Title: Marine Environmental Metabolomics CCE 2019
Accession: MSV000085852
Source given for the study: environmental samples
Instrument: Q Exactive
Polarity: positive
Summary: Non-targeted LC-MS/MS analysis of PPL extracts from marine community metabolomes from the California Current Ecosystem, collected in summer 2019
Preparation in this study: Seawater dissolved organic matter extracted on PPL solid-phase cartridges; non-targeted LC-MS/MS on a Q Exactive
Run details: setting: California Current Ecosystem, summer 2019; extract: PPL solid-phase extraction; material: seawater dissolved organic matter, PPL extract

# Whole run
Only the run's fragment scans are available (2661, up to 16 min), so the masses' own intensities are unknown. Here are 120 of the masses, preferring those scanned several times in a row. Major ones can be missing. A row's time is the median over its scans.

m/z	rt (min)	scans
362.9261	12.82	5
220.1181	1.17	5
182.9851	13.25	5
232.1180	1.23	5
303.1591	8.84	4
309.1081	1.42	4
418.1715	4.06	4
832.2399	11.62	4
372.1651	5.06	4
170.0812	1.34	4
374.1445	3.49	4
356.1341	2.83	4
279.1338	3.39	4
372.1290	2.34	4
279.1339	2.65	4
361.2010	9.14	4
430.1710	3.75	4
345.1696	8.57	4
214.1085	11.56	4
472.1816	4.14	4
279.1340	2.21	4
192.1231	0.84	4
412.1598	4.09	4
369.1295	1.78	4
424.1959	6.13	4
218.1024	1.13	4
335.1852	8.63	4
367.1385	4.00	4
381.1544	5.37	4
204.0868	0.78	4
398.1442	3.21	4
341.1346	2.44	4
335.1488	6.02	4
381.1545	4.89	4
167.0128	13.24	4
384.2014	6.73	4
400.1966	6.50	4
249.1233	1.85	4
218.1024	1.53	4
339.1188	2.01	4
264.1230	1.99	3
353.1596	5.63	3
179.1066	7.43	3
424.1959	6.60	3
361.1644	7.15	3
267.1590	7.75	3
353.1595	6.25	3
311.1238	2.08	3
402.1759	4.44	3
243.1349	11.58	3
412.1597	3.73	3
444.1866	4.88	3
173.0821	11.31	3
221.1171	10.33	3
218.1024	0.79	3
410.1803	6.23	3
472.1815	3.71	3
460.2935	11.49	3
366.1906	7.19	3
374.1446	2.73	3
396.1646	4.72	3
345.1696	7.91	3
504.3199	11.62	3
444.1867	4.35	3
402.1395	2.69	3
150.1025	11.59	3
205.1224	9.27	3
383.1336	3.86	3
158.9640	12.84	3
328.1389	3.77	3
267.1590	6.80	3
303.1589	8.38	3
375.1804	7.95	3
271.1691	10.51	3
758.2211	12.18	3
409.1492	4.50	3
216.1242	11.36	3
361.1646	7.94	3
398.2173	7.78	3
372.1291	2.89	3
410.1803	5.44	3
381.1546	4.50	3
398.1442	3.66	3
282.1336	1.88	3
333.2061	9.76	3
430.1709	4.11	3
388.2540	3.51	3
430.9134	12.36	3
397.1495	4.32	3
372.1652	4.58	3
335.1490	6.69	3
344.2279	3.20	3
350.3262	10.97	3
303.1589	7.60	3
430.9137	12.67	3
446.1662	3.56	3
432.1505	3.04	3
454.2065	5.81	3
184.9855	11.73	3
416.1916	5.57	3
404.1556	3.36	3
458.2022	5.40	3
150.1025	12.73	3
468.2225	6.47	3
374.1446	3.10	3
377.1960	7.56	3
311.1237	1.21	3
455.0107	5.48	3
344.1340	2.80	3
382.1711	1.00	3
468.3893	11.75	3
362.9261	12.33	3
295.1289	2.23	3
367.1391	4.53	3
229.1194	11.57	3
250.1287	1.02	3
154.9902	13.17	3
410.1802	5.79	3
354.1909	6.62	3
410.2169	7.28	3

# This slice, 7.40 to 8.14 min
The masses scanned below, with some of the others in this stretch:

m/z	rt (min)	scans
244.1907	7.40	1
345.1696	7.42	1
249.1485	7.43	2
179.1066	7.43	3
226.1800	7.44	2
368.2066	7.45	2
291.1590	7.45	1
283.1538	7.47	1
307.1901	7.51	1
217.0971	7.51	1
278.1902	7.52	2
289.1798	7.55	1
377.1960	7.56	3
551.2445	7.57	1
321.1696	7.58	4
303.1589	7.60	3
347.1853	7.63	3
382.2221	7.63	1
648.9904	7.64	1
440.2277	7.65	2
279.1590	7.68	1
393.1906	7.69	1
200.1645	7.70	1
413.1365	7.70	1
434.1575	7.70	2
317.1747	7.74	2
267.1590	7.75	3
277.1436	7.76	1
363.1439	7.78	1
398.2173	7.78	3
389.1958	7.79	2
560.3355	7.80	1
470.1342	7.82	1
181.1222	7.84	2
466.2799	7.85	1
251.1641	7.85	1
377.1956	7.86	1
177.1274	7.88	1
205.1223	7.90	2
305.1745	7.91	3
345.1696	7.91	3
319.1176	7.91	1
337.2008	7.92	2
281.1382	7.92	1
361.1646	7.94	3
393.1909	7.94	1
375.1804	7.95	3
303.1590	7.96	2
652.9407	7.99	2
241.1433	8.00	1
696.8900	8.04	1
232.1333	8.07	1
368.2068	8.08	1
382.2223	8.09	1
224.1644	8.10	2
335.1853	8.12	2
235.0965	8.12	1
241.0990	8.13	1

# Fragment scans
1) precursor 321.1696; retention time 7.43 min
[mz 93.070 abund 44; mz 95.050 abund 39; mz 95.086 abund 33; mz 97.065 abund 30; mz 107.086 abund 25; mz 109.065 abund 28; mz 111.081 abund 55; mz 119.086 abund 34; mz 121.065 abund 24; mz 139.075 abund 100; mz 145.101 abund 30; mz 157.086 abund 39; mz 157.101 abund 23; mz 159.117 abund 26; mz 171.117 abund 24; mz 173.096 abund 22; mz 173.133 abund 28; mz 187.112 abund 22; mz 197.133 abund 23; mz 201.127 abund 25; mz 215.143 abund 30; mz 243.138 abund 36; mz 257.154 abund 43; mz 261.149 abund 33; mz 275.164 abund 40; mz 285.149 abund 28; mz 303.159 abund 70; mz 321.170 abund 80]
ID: Composition C18H25O5+; not identified further. (p = 1.00).
Fragment ions:
  321.170 C18H25O5+ precursor
  303.159 C18H23O4+
  285.149 C18H21O3+
  275.164 C17H23O3+
  261.149 C16H21O3+
  257.154 C17H21O2+
  243.138 C16H19O2+
  215.143 C15H19O+
  197.133 C15H17+
  187.112 C13H15O+
  173.133 C13H17+
  171.117 C13H15+
  139.075 C8H11O2+
  121.065 C8H9O+
  119.086 C9H11+
  111.081 C7H11O+
  109.065 C7H9O+
  107.086 C8H11+
  97.065 C6H9O+
  95.086 C7H11+
  95.050 C6H7O+
  93.070 C7H9+

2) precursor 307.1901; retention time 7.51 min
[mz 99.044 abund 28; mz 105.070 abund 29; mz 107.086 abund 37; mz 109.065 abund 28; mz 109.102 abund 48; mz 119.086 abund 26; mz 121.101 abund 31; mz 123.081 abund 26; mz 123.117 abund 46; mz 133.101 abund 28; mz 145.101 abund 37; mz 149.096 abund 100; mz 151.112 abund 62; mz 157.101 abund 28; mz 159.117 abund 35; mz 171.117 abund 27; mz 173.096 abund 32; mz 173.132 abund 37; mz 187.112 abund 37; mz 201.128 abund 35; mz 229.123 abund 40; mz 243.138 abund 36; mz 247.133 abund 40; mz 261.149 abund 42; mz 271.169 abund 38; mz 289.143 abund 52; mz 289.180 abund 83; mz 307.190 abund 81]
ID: Composition C18H27O4+; not identified further. (p = 1.00).
Fragment ions:
  307.190 C18H27O4+ precursor
  289.180 C18H25O3+
  271.169 C18H23O2+
  261.149 C16H21O3+
  247.133 C15H19O3+
  243.138 C16H19O2+
  229.123 C15H17O2+
  201.128 C14H17O+
  187.112 C13H15O+
  173.132 C13H17+
  171.117 C13H15+
  151.112 C10H15O+
  149.096 C10H13O+
  123.117 C9H15+
  123.081 C8H11O+
  119.086 C9H11+
  109.102 C8H13+
  109.065 C7H9O+
  107.086 C8H11+
  105.070 C8H9+
  99.044 C5H7O2+

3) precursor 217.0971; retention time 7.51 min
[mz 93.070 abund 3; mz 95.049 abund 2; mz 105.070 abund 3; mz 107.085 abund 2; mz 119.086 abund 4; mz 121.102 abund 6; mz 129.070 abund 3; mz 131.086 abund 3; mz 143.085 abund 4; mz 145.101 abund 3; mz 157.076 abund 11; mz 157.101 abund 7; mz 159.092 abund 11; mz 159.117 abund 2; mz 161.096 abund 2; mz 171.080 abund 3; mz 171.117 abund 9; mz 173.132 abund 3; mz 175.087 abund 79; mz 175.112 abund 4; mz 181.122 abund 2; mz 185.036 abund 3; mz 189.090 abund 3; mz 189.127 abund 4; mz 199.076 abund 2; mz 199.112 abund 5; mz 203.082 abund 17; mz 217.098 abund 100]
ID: Ion C12H13N2O2+, likely [M+H]+ of C12H12N2O2; structure open. (p = 0.92). Likely class: Diazanaphthalenes.
Fragment ions:
  217.098 C12H13N2O2+ precursor
  203.082 C11H11N2O2+
  175.087 C10H11N2O+
  159.092 C10H11N2+
  157.076 C10H9N2+
  143.085 C11H11+
  119.086 C9H11+

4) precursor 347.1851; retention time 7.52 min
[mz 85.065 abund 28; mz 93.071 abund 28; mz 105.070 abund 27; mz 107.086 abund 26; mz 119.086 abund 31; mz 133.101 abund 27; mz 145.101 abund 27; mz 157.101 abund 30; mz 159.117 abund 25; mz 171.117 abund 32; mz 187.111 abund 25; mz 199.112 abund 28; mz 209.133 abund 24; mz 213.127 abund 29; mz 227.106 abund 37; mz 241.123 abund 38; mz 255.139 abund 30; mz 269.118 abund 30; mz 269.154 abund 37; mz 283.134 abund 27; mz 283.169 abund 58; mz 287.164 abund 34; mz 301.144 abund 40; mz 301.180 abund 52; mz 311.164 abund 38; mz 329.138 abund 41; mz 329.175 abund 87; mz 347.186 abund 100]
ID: Composition C20H27O5+; not identified further. (p = 1.00).
Fragment ions:
  347.186 C20H27O5+ precursor
  329.175 C20H25O4+
  311.164 C20H23O3+
  301.180 C19H25O3+
  301.144 C18H21O4+
  287.164 C18H23O3+
  283.169 C19H23O2+
  283.134 C18H19O3+
  269.154 C18H21O2+
  269.118 C17H17O3+
  255.139 C17H19O2+
  241.123 C16H17O2+
  227.106 C15H15O2+
  213.127 C15H17O+
  209.133 C16H17+
  199.112 C14H15O+
  187.111 C13H15O+
  171.117 C13H15+
  119.086 C9H11+
  107.086 C8H11+
  105.070 C8H9+
  93.071 C7H9+
  85.065 C5H9O+

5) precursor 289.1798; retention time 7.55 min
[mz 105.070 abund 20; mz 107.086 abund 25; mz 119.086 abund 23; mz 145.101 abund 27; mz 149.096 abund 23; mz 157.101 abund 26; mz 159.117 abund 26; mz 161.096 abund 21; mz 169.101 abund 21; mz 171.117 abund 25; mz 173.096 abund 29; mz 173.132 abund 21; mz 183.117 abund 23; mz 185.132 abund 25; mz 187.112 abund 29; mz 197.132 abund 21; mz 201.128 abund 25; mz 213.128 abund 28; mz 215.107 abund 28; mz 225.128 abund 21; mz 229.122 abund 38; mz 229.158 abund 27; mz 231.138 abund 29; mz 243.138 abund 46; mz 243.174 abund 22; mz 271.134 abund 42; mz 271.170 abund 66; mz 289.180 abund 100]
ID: Composition C18H25O3+; not identified further. (p = 0.99).
Fragment ions:
  289.180 C18H25O3+ precursor
  271.170 C18H23O2+
  243.174 C17H23O+
  243.138 C16H19O2+
  231.138 C15H19O2+
  229.158 C16H21O+
  225.128 C16H17O+
  215.107 C14H15O2+
  213.128 C15H17O+
  201.128 C14H17O+
  197.132 C15H17+
  187.112 C13H15O+
  185.132 C14H17+
  183.117 C14H15+
  173.132 C13H17+
  171.117 C13H15+
  169.101 C13H13+
  149.096 C10H13O+
  119.086 C9H11+
  107.086 C8H11+
  105.070 C8H9+

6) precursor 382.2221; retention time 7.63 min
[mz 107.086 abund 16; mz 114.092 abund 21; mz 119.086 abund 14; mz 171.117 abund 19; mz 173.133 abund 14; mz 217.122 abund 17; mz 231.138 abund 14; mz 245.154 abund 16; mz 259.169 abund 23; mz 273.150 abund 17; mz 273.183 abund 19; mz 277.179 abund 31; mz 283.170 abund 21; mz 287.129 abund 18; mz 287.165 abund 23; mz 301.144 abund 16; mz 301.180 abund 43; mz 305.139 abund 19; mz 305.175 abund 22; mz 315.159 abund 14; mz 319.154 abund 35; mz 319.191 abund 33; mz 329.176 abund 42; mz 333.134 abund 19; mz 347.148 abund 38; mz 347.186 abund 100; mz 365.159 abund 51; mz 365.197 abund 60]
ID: Composition C20H32NO6+; not identified further. (p = 1.00).
Fragment ions:
  365.197 C20H29O6+
  347.186 C20H27O5+
  329.176 C20H25O4+
  319.191 C19H27O4+
  319.154 C18H23O5+
  315.159 C19H23O4+
  305.175 C18H25O4+
  305.139 C17H21O5+
  301.180 C19H25O3+
  301.144 C18H21O4+
  287.165 C18H23O3+
  287.129 C17H19O4+
  283.170 C19H23O2+
  273.150 C17H21O3+
  259.169 C17H23O2+
  245.154 C16H21O2+
  231.138 C15H19O2+
  217.122 C14H17O2+
  173.133 C13H17+
  171.117 C13H15+
  119.086 C9H11+
  107.086 C8H11+

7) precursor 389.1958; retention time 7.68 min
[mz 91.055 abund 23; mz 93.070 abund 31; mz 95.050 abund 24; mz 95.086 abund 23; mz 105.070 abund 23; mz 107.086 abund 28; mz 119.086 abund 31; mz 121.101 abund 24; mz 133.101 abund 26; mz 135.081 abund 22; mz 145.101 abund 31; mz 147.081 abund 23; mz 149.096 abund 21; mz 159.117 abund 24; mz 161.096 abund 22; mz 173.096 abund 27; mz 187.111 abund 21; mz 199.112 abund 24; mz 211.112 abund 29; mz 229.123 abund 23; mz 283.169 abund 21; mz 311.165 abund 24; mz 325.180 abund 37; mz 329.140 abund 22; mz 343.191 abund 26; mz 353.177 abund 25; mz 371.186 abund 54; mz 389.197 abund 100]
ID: Composition C22H29O6+; not identified further. (p = 1.00).
Fragment ions:
  389.197 C22H29O6+ precursor
  371.186 C22H27O5+
  343.191 C21H27O4+
  325.180 C21H25O3+
  311.165 C20H23O3+
  283.169 C19H23O2+
  229.123 C15H17O2+
  211.112 C15H15O+
  199.112 C14H15O+
  187.111 C13H15O+
  149.096 C10H13O+
  147.081 C10H11O+
  135.081 C9H11O+
  119.086 C9H11+
  107.086 C8H11+
  105.070 C8H9+
  95.086 C7H11+
  95.050 C6H7O+
  93.070 C7H9+
  91.055 C7H7+

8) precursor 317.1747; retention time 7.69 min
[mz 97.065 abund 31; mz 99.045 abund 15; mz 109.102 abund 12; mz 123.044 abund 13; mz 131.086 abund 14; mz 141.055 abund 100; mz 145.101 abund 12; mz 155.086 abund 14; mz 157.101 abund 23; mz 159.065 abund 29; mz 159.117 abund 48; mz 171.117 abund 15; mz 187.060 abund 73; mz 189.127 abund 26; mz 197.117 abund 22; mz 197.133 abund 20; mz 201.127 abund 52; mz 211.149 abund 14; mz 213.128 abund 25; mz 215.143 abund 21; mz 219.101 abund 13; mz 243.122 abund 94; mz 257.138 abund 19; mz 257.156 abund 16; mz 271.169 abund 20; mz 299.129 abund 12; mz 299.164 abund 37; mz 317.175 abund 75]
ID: Composition C19H25O4+; not identified further. (p = 0.99).
Fragment ions:
  317.175 C19H25O4+ precursor
  299.164 C19H23O3+
  271.169 C18H23O2+
  219.101 C13H15O3+
  215.143 C15H19O+
  213.128 C15H17O+
  211.149 C16H19+
  201.127 C14H17O+
  197.133 C15H17+
  197.117 C11H17O3+
  189.127 C13H17O+
  171.117 C13H15+
  159.065 C7H11O4+
  155.086 C12H11+
  141.055 C7H9O3+
  131.086 C10H11+
  123.044 C7H7O2+
  109.102 C8H13+
  99.045 C5H7O2+
  97.065 C6H9O+

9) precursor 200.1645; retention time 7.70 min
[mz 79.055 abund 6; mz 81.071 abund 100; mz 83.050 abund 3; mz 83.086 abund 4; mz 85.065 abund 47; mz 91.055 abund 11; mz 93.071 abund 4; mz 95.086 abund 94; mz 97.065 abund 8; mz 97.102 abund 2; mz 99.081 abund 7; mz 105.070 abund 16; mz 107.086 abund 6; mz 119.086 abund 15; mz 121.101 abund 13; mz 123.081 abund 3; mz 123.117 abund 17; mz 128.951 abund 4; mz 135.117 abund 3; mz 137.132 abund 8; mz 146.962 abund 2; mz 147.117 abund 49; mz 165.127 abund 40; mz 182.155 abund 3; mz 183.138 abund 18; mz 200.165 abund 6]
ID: Composition C11H22NO2+; not identified further. (p = 0.96).
Fragment ions:
  200.165 C11H22NO2+ precursor
  183.138 C11H19O2+
  165.127 C11H17O+
  147.117 C11H15+
  137.132 C10H17+
  123.117 C9H15+
  119.086 C9H11+
  107.086 C8H11+
  105.070 C8H9+
  99.081 C6H11O+
  97.065 C6H9O+
  95.086 C7H11+
  93.071 C7H9+
  91.055 C7H7+
  85.065 C5H9O+
  81.071 C6H9+
  79.055 C6H7+

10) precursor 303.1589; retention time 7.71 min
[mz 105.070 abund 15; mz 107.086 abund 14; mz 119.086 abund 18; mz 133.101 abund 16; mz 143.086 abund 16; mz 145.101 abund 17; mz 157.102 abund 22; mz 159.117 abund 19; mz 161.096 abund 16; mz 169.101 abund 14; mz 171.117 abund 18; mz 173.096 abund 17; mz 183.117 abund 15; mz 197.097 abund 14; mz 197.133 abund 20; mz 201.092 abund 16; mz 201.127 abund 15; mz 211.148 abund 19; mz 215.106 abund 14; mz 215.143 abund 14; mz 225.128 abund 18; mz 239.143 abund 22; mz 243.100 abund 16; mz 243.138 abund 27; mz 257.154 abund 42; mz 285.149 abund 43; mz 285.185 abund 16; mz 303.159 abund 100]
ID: Composition C18H23O4+; not identified further. (p = 1.00).
Fragment ions:
  303.159 C18H23O4+ precursor
  285.149 C18H21O3+
  257.154 C17H21O2+
  243.138 C16H19O2+
  239.143 C17H19O+
  225.128 C16H17O+
  215.106 C14H15O2+
  211.148 C16H19+
  201.127 C14H17O+
  201.092 C13H13O2+
  197.133 C15H17+
  197.097 C14H13O+
  183.117 C14H15+
  171.117 C13H15+
  169.101 C13H13+
  143.086 C11H11+
  119.086 C9H11+
  107.086 C8H11+
  105.070 C8H9+

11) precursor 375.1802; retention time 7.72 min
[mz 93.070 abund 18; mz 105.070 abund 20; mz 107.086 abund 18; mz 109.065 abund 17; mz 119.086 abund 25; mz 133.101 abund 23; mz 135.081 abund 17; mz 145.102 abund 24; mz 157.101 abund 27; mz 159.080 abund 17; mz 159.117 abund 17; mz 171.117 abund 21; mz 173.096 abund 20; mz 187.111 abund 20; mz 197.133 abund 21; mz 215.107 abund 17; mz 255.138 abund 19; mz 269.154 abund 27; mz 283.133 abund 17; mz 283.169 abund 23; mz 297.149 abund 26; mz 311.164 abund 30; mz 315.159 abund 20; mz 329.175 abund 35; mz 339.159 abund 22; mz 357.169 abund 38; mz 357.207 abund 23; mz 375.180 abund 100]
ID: Composition C21H27O6+; not identified further. (p = 1.00).
Fragment ions:
  375.180 C21H27O6+ precursor
  357.169 C21H25O5+
  329.175 C20H25O4+
  315.159 C19H23O4+
  311.164 C20H23O3+
  297.149 C19H21O3+
  283.169 C19H23O2+
  283.133 C18H19O3+
  269.154 C18H21O2+
  255.138 C17H19O2+
  215.107 C14H15O2+
  197.133 C15H17+
  187.111 C13H15O+
  171.117 C13H15+
  159.080 C11H11O+
  135.081 C9H11O+
  119.086 C9H11+
  109.065 C7H9O+
  107.086 C8H11+
  105.070 C8H9+
  93.070 C7H9+

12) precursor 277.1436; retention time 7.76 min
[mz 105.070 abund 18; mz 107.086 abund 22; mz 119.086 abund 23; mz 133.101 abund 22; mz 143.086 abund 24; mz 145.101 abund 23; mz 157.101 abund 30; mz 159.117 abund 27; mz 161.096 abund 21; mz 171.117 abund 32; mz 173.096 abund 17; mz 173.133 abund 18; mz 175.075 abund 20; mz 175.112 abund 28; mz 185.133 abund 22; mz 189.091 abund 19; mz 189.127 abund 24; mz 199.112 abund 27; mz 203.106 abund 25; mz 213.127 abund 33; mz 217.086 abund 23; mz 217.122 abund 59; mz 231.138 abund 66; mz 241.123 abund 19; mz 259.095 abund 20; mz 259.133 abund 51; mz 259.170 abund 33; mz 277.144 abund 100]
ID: Composition C16H21O4+; not identified further. (p = 1.00).
Fragment ions:
  277.144 C16H21O4+ precursor
  259.133 C16H19O3+
  241.123 C16H17O2+
  231.138 C15H19O2+
  217.086 C13H13O3+
  213.127 C15H17O+
  199.112 C14H15O+
  189.127 C13H17O+
  189.091 C12H13O2+
  185.133 C14H17+
  175.112 C12H15O+
  175.075 C11H11O2+
  173.133 C13H17+
  171.117 C13H15+
  143.086 C11H11+
  119.086 C9H11+
  107.086 C8H11+
  105.070 C8H9+

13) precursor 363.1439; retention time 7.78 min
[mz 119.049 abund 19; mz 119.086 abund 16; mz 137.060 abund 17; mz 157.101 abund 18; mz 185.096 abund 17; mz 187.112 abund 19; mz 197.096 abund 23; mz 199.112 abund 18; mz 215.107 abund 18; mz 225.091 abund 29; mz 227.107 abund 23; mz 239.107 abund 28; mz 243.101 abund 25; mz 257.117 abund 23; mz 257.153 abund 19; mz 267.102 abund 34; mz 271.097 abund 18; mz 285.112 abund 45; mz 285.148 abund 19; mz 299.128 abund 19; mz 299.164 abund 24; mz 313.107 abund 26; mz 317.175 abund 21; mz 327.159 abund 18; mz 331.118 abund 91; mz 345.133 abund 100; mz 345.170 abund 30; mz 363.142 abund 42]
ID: Composition C19H23O7+; not identified further. (p = 1.00).
Fragment ions:
  363.142 C19H23O7+ precursor
  345.133 C19H21O6+
  331.118 C18H19O6+
  313.107 C18H17O5+
  299.128 C18H19O4+
  285.148 C18H21O3+
  285.112 C17H17O4+
  271.097 C16H15O4+
  267.102 C17H15O3+
  257.153 C17H21O2+
  257.117 C16H17O3+
  243.101 C15H15O3+
  239.107 C16H15O2+
  227.107 C15H15O2+
  225.091 C15H13O2+
  215.107 C14H15O2+
  199.112 C14H15O+
  197.096 C14H13O+
  187.112 C13H15O+
  185.096 C13H13O+
  137.060 C8H9O2+
  119.086 C9H11+
  119.049 C8H7O+

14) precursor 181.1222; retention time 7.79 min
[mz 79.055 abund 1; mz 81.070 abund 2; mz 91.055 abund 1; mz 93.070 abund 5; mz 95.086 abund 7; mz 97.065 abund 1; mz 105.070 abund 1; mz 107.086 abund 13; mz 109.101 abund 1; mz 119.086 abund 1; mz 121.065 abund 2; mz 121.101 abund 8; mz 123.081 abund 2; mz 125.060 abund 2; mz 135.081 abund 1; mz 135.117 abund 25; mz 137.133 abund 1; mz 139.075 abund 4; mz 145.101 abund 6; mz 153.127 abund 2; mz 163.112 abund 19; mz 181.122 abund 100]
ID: [M+H]+ of Dihydroactinidiolide (C11H16O2); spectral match. C1(C)(C)CCCC2(C)OC(=O)C=C12. Class: Organoheterocyclic compounds / Benzofurans.
Fragment ions:
  181.122 C11H17O2+ precursor
  163.112 C11H15O+
  153.127 C10H17O+
  139.075 C8H11O2+
  137.133 C10H17+
  135.117 C10H15+
  125.060 C7H9O2+
  123.081 C8H11O+
  121.065 C8H9O+
  119.086 C9H11+
  109.101 C8H13+
  107.086 C8H11+
  105.070 C8H9+
  97.065 C6H9O+
  95.086 C7H11+
  93.070 C7H9+
  91.055 C7H7+
  81.070 C6H9+
  79.055 C6H7+

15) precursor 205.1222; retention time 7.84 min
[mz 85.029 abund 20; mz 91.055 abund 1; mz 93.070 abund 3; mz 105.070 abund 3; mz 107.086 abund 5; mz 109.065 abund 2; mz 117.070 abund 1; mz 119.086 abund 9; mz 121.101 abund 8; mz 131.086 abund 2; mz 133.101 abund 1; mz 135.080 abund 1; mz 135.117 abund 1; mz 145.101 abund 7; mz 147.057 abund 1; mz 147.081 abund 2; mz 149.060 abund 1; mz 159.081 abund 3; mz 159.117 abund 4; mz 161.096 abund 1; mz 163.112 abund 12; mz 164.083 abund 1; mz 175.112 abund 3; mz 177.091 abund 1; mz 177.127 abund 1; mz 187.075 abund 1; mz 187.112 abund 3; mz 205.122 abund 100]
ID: Composition C13H17O2+; not identified further. (p = 1.00).
Fragment ions:
  205.122 C13H17O2+ precursor
  187.112 C13H15O+
  177.127 C12H17O+
  177.091 C11H13O2+
  175.112 C12H15O+
  163.112 C11H15O+
  159.081 C11H11O+
  149.060 C9H9O2+
  147.081 C10H11O+
  135.117 C10H15+
  135.080 C9H11O+
  131.086 C10H11+
  119.086 C9H11+
  117.070 C9H9+
  109.065 C7H9O+
  107.086 C8H11+
  105.070 C8H9+
  93.070 C7H9+
  91.055 C7H7+
  85.029 C4H5O2+

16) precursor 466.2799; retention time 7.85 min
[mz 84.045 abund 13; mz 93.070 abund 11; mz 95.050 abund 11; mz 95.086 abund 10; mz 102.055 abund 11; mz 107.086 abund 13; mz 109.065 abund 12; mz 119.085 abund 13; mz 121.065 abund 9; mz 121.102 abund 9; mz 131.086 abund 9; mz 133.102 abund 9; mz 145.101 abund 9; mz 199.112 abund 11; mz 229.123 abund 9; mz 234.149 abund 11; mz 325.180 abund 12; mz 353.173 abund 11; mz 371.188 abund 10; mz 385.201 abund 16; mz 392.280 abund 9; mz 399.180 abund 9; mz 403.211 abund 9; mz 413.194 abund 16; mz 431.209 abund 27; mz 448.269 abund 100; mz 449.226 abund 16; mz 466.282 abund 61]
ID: Ion formula probably C25H40NO7+. (p = 0.88).
Fragment ions:
  466.282 C25H40NO7+ precursor
  448.269 C25H38NO6+
  403.211 C23H31O6+
  392.280 C23H38NO4+
  385.201 C23H29O5+
  234.149 C14H20NO2+
  229.123 C15H17O2+
  199.112 C14H15O+
  131.086 C10H11+
  121.065 C8H9O+
  119.085 C9H11+
  109.065 C7H9O+
  107.086 C8H11+
  102.055 C4H8NO2+
  95.086 C7H11+
  95.050 C6H7O+
  93.070 C7H9+
  84.045 C4H6NO+

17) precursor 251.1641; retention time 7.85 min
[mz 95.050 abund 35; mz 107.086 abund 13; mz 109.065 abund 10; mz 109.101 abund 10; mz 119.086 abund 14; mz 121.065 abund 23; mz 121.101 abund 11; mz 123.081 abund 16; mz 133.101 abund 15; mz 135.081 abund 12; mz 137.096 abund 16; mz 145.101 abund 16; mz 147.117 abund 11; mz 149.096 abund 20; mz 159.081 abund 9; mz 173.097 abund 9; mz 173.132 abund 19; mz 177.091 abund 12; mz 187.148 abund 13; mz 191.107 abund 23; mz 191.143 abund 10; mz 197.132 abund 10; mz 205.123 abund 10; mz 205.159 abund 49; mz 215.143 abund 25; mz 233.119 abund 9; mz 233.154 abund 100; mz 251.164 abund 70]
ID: Ion C15H23O3+, likely [M+H]+ of C15H22O3; structure open. (p = 0.92).
Fragment ions:
  251.164 C15H23O3+ precursor
  233.154 C15H21O2+
  215.143 C15H19O+
  205.159 C14H21O+
  205.123 C13H17O2+
  197.132 C15H17+
  191.143 C13H19O+
  191.107 C12H15O2+
  187.148 C14H19+
  177.091 C11H13O2+
  173.132 C13H17+
  149.096 C10H13O+
  147.117 C11H15+
  137.096 C9H13O+
  135.081 C9H11O+
  123.081 C8H11O+
  121.065 C8H9O+
  119.086 C9H11+
  109.101 C8H13+
  109.065 C7H9O+
  107.086 C8H11+
  95.050 C6H7O+

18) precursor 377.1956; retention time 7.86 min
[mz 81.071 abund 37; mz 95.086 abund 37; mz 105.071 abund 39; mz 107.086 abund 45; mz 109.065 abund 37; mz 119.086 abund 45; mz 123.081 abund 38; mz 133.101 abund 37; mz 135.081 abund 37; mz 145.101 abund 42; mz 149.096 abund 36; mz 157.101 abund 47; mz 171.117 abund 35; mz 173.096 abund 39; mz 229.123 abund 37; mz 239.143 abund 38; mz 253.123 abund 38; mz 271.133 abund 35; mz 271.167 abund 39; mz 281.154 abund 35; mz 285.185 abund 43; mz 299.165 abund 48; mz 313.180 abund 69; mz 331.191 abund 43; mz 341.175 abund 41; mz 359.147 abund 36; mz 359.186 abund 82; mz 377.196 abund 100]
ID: Ion C21H29O6+, likely [M+H]+ of C21H28O6; structure open. (p = 0.86).
Fragment ions:
  377.196 C21H29O6+ precursor
  359.186 C21H27O5+
  341.175 C21H25O4+
  331.191 C20H27O4+
  313.180 C20H25O3+
  299.165 C19H23O3+
  285.185 C19H25O2+
  281.154 C19H21O2+
  271.133 C17H19O3+
  239.143 C17H19O+
  229.123 C15H17O2+
  171.117 C13H15+
  149.096 C10H13O+
  135.081 C9H11O+
  123.081 C8H11O+
  119.086 C9H11+
  109.065 C7H9O+
  107.086 C8H11+
  105.071 C8H9+
  95.086 C7H11+
  81.071 C6H9+

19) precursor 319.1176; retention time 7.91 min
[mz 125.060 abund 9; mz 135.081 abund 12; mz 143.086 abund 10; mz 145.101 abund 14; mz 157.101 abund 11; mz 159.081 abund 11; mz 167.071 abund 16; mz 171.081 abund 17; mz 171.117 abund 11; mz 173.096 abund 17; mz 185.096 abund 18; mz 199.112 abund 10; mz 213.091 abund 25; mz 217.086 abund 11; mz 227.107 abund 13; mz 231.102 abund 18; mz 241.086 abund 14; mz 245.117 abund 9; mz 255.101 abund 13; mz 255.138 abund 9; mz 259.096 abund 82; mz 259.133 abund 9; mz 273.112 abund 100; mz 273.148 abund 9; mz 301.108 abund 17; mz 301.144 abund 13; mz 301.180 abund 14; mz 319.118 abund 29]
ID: Ion C17H19O6+, likely [M+H]+ of C17H18O6; structure open. (p = 0.85).
Fragment ions:
  319.118 C17H19O6+ precursor
  301.108 C17H17O5+
  273.112 C16H17O4+
  259.096 C15H15O4+
  255.101 C16H15O3+
  241.086 C15H13O3+
  231.102 C14H15O3+
  227.107 C15H15O2+
  217.086 C13H13O3+
  213.091 C14H13O2+
  199.112 C14H15O+
  185.096 C13H13O+
  171.117 C13H15+
  171.081 C12H11O+
  167.071 C9H11O3+
  159.081 C11H11O+
  143.086 C11H11+
  135.081 C9H11O+
  125.060 C7H9O2+

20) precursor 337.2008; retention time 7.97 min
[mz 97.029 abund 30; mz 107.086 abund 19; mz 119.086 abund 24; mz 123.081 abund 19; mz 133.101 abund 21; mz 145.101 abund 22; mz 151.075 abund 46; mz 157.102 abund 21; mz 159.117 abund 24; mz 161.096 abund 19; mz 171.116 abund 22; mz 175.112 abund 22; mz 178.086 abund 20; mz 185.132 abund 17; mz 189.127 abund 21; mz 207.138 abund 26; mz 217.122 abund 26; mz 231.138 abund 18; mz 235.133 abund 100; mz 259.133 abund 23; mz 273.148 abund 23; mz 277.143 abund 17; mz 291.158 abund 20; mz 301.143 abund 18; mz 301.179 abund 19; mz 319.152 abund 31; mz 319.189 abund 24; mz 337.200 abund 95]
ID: Composition C19H29O5+; not identified further. (p = 1.00).
Fragment ions:
  337.200 C19H29O5+ precursor
  277.143 C16H21O4+
  259.133 C16H19O3+
  235.133 C14H19O3+
  231.138 C15H19O2+
  217.122 C14H17O2+
  207.138 C13H19O2+
  189.127 C13H17O+
  185.132 C14H17+
  175.112 C12H15O+
  171.116 C13H15+
  151.075 C9H11O2+
  123.081 C8H11O+
  119.086 C9H11+
  107.086 C8H11+
  97.029 C5H5O2+

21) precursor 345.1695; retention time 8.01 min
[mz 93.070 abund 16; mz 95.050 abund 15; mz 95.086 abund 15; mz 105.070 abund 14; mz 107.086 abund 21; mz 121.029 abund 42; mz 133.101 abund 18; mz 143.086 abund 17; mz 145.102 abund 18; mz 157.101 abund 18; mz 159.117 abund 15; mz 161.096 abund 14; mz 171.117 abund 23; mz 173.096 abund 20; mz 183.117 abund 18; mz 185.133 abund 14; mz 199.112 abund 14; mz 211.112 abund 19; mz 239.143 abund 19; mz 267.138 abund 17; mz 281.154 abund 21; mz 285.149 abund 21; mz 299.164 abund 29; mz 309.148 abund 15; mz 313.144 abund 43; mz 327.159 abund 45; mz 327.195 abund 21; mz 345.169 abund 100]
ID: Composition C20H25O5+; not identified further. (p = 1.00).
Fragment ions:
  345.169 C20H25O5+ precursor
  327.159 C20H23O4+
  313.144 C19H21O4+
  309.148 C20H21O3+
  299.164 C19H23O3+
  285.149 C18H21O3+
  281.154 C19H21O2+
  267.138 C18H19O2+
  211.112 C15H15O+
  199.112 C14H15O+
  185.133 C14H17+
  183.117 C14H15+
  171.117 C13H15+
  143.086 C11H11+
  121.029 C7H5O2+
  107.086 C8H11+
  105.070 C8H9+
  95.086 C7H11+
  95.050 C6H7O+
  93.070 C7H9+

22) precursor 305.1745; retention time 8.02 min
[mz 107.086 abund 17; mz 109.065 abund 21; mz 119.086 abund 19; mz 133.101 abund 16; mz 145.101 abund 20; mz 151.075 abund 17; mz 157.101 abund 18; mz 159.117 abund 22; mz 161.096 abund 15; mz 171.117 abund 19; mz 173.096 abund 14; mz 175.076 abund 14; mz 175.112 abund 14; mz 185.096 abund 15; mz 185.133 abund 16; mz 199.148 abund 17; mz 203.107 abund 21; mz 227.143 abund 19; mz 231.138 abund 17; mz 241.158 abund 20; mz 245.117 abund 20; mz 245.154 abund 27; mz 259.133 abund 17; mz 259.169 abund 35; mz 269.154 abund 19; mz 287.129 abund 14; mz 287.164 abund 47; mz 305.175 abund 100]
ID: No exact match. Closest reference: parthenolide, C=C1C(=O)OC2C1CCC(C)=CCCC1(C)OC21 ([M+H]+ 249.1485), shifted by +56.0262 (+C3H4O). (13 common, 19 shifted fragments) Formula C18H24O4, [M+H]+. The scaffold is a hypothesis.
Fragment ions:
  305.175 C18H25O4+ precursor
  287.164 C18H23O3+
  269.154 C18H21O2+
  259.169 C17H23O2+
  259.133 C16H19O3+
  245.154 C16H21O2+
  245.117 C15H17O3+
  241.158 C17H21O+
  231.138 C15H19O2+
  227.143 C16H19O+
  203.107 C13H15O2+
  185.133 C14H17+
  185.096 C13H13O+
  175.112 C12H15O+
  175.076 C11H11O2+
  171.117 C13H15+
  151.075 C9H11O2+
  119.086 C9H11+
  109.065 C7H9O+
  107.086 C8H11+

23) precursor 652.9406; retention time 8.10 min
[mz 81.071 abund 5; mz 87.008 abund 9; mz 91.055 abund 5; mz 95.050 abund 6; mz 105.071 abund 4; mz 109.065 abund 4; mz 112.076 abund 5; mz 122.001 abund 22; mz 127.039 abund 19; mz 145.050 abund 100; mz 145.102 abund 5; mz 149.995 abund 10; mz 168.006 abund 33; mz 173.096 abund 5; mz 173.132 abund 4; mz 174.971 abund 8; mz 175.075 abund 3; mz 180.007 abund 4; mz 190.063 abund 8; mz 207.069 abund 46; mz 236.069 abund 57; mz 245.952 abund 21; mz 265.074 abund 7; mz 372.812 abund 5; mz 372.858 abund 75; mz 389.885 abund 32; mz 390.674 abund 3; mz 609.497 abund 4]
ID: Low-mass fragments fit 145.050 C6H9O4+, 127.039 C6H7O3+, 95.050 C6H7O+, 87.008 C3H3O3+.

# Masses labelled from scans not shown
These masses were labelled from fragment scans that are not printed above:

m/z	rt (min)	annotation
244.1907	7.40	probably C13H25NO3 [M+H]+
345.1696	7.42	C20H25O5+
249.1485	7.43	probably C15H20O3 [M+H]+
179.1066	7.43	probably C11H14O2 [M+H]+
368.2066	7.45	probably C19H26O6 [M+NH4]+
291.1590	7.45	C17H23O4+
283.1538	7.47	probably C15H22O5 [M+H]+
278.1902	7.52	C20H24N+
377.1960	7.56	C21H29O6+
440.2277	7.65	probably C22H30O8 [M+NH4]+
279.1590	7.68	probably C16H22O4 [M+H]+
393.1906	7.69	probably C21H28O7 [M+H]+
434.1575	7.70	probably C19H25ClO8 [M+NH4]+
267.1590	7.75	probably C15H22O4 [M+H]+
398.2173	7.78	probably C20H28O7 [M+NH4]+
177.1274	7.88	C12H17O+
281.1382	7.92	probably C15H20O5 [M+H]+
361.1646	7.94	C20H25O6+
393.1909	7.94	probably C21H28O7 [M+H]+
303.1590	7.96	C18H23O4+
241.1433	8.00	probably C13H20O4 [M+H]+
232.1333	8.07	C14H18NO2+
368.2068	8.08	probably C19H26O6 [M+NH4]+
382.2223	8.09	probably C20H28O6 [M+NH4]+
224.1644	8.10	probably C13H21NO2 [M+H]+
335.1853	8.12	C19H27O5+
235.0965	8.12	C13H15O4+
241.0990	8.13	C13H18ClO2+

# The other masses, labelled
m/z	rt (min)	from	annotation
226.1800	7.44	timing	probably [M+H-H2O]+ of the molecule that gives 244.1907 (C13H25NO3)
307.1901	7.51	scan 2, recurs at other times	C18H27O4+ (perhaps background, or a peak's tail)
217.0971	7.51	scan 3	probably C12H12N2O2 [M+H]+
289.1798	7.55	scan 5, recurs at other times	C18H25O3+ (perhaps background, or a peak's tail)
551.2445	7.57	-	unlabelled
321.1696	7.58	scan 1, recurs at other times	C18H25O5+ (perhaps background, or a peak's tail)
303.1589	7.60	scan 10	C18H23O4+
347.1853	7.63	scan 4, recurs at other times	C20H27O5+ (perhaps background, or a peak's tail)
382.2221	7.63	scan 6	C20H32NO6+
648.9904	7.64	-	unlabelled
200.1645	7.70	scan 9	C11H22NO2+
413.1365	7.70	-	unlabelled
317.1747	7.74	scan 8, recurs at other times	C19H25O4+ (perhaps background, or a peak's tail)
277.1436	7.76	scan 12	C16H21O4+
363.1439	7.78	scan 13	C19H23O7+
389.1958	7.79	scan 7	C22H29O6+
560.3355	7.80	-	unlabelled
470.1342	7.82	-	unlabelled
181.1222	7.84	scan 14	putatively Dihydroactinidiolide, C11H16O2 [M+H]+
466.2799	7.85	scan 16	tentatively C25H40NO7+
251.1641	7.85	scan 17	probably C15H22O3 [M+H]+
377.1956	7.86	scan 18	probably C21H28O6 [M+H]+
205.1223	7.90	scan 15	C13H17O2+
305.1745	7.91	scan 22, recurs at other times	probably C18H24O4 [M+H]+ (perhaps background, or a peak's tail)
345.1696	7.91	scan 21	C20H25O5+
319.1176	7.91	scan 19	probably C17H18O6 [M+H]+
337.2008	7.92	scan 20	C19H29O5+
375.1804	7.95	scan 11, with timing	probably [M+H-H2O]+ of the molecule that gives 393.1909 (C21H28O7)
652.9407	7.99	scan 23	unlabelled
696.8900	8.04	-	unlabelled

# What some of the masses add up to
- At 7.40 min, 2 masses probably come from one molecule, C13H25NO3: 244.1907 [M+H]+ and 226.1800 [M+H-H2O]+.
- At 7.94 min, 2 masses probably come from one molecule, C21H28O7: 393.1909 [M+H]+ and 375.1804 [M+H-H2O]+.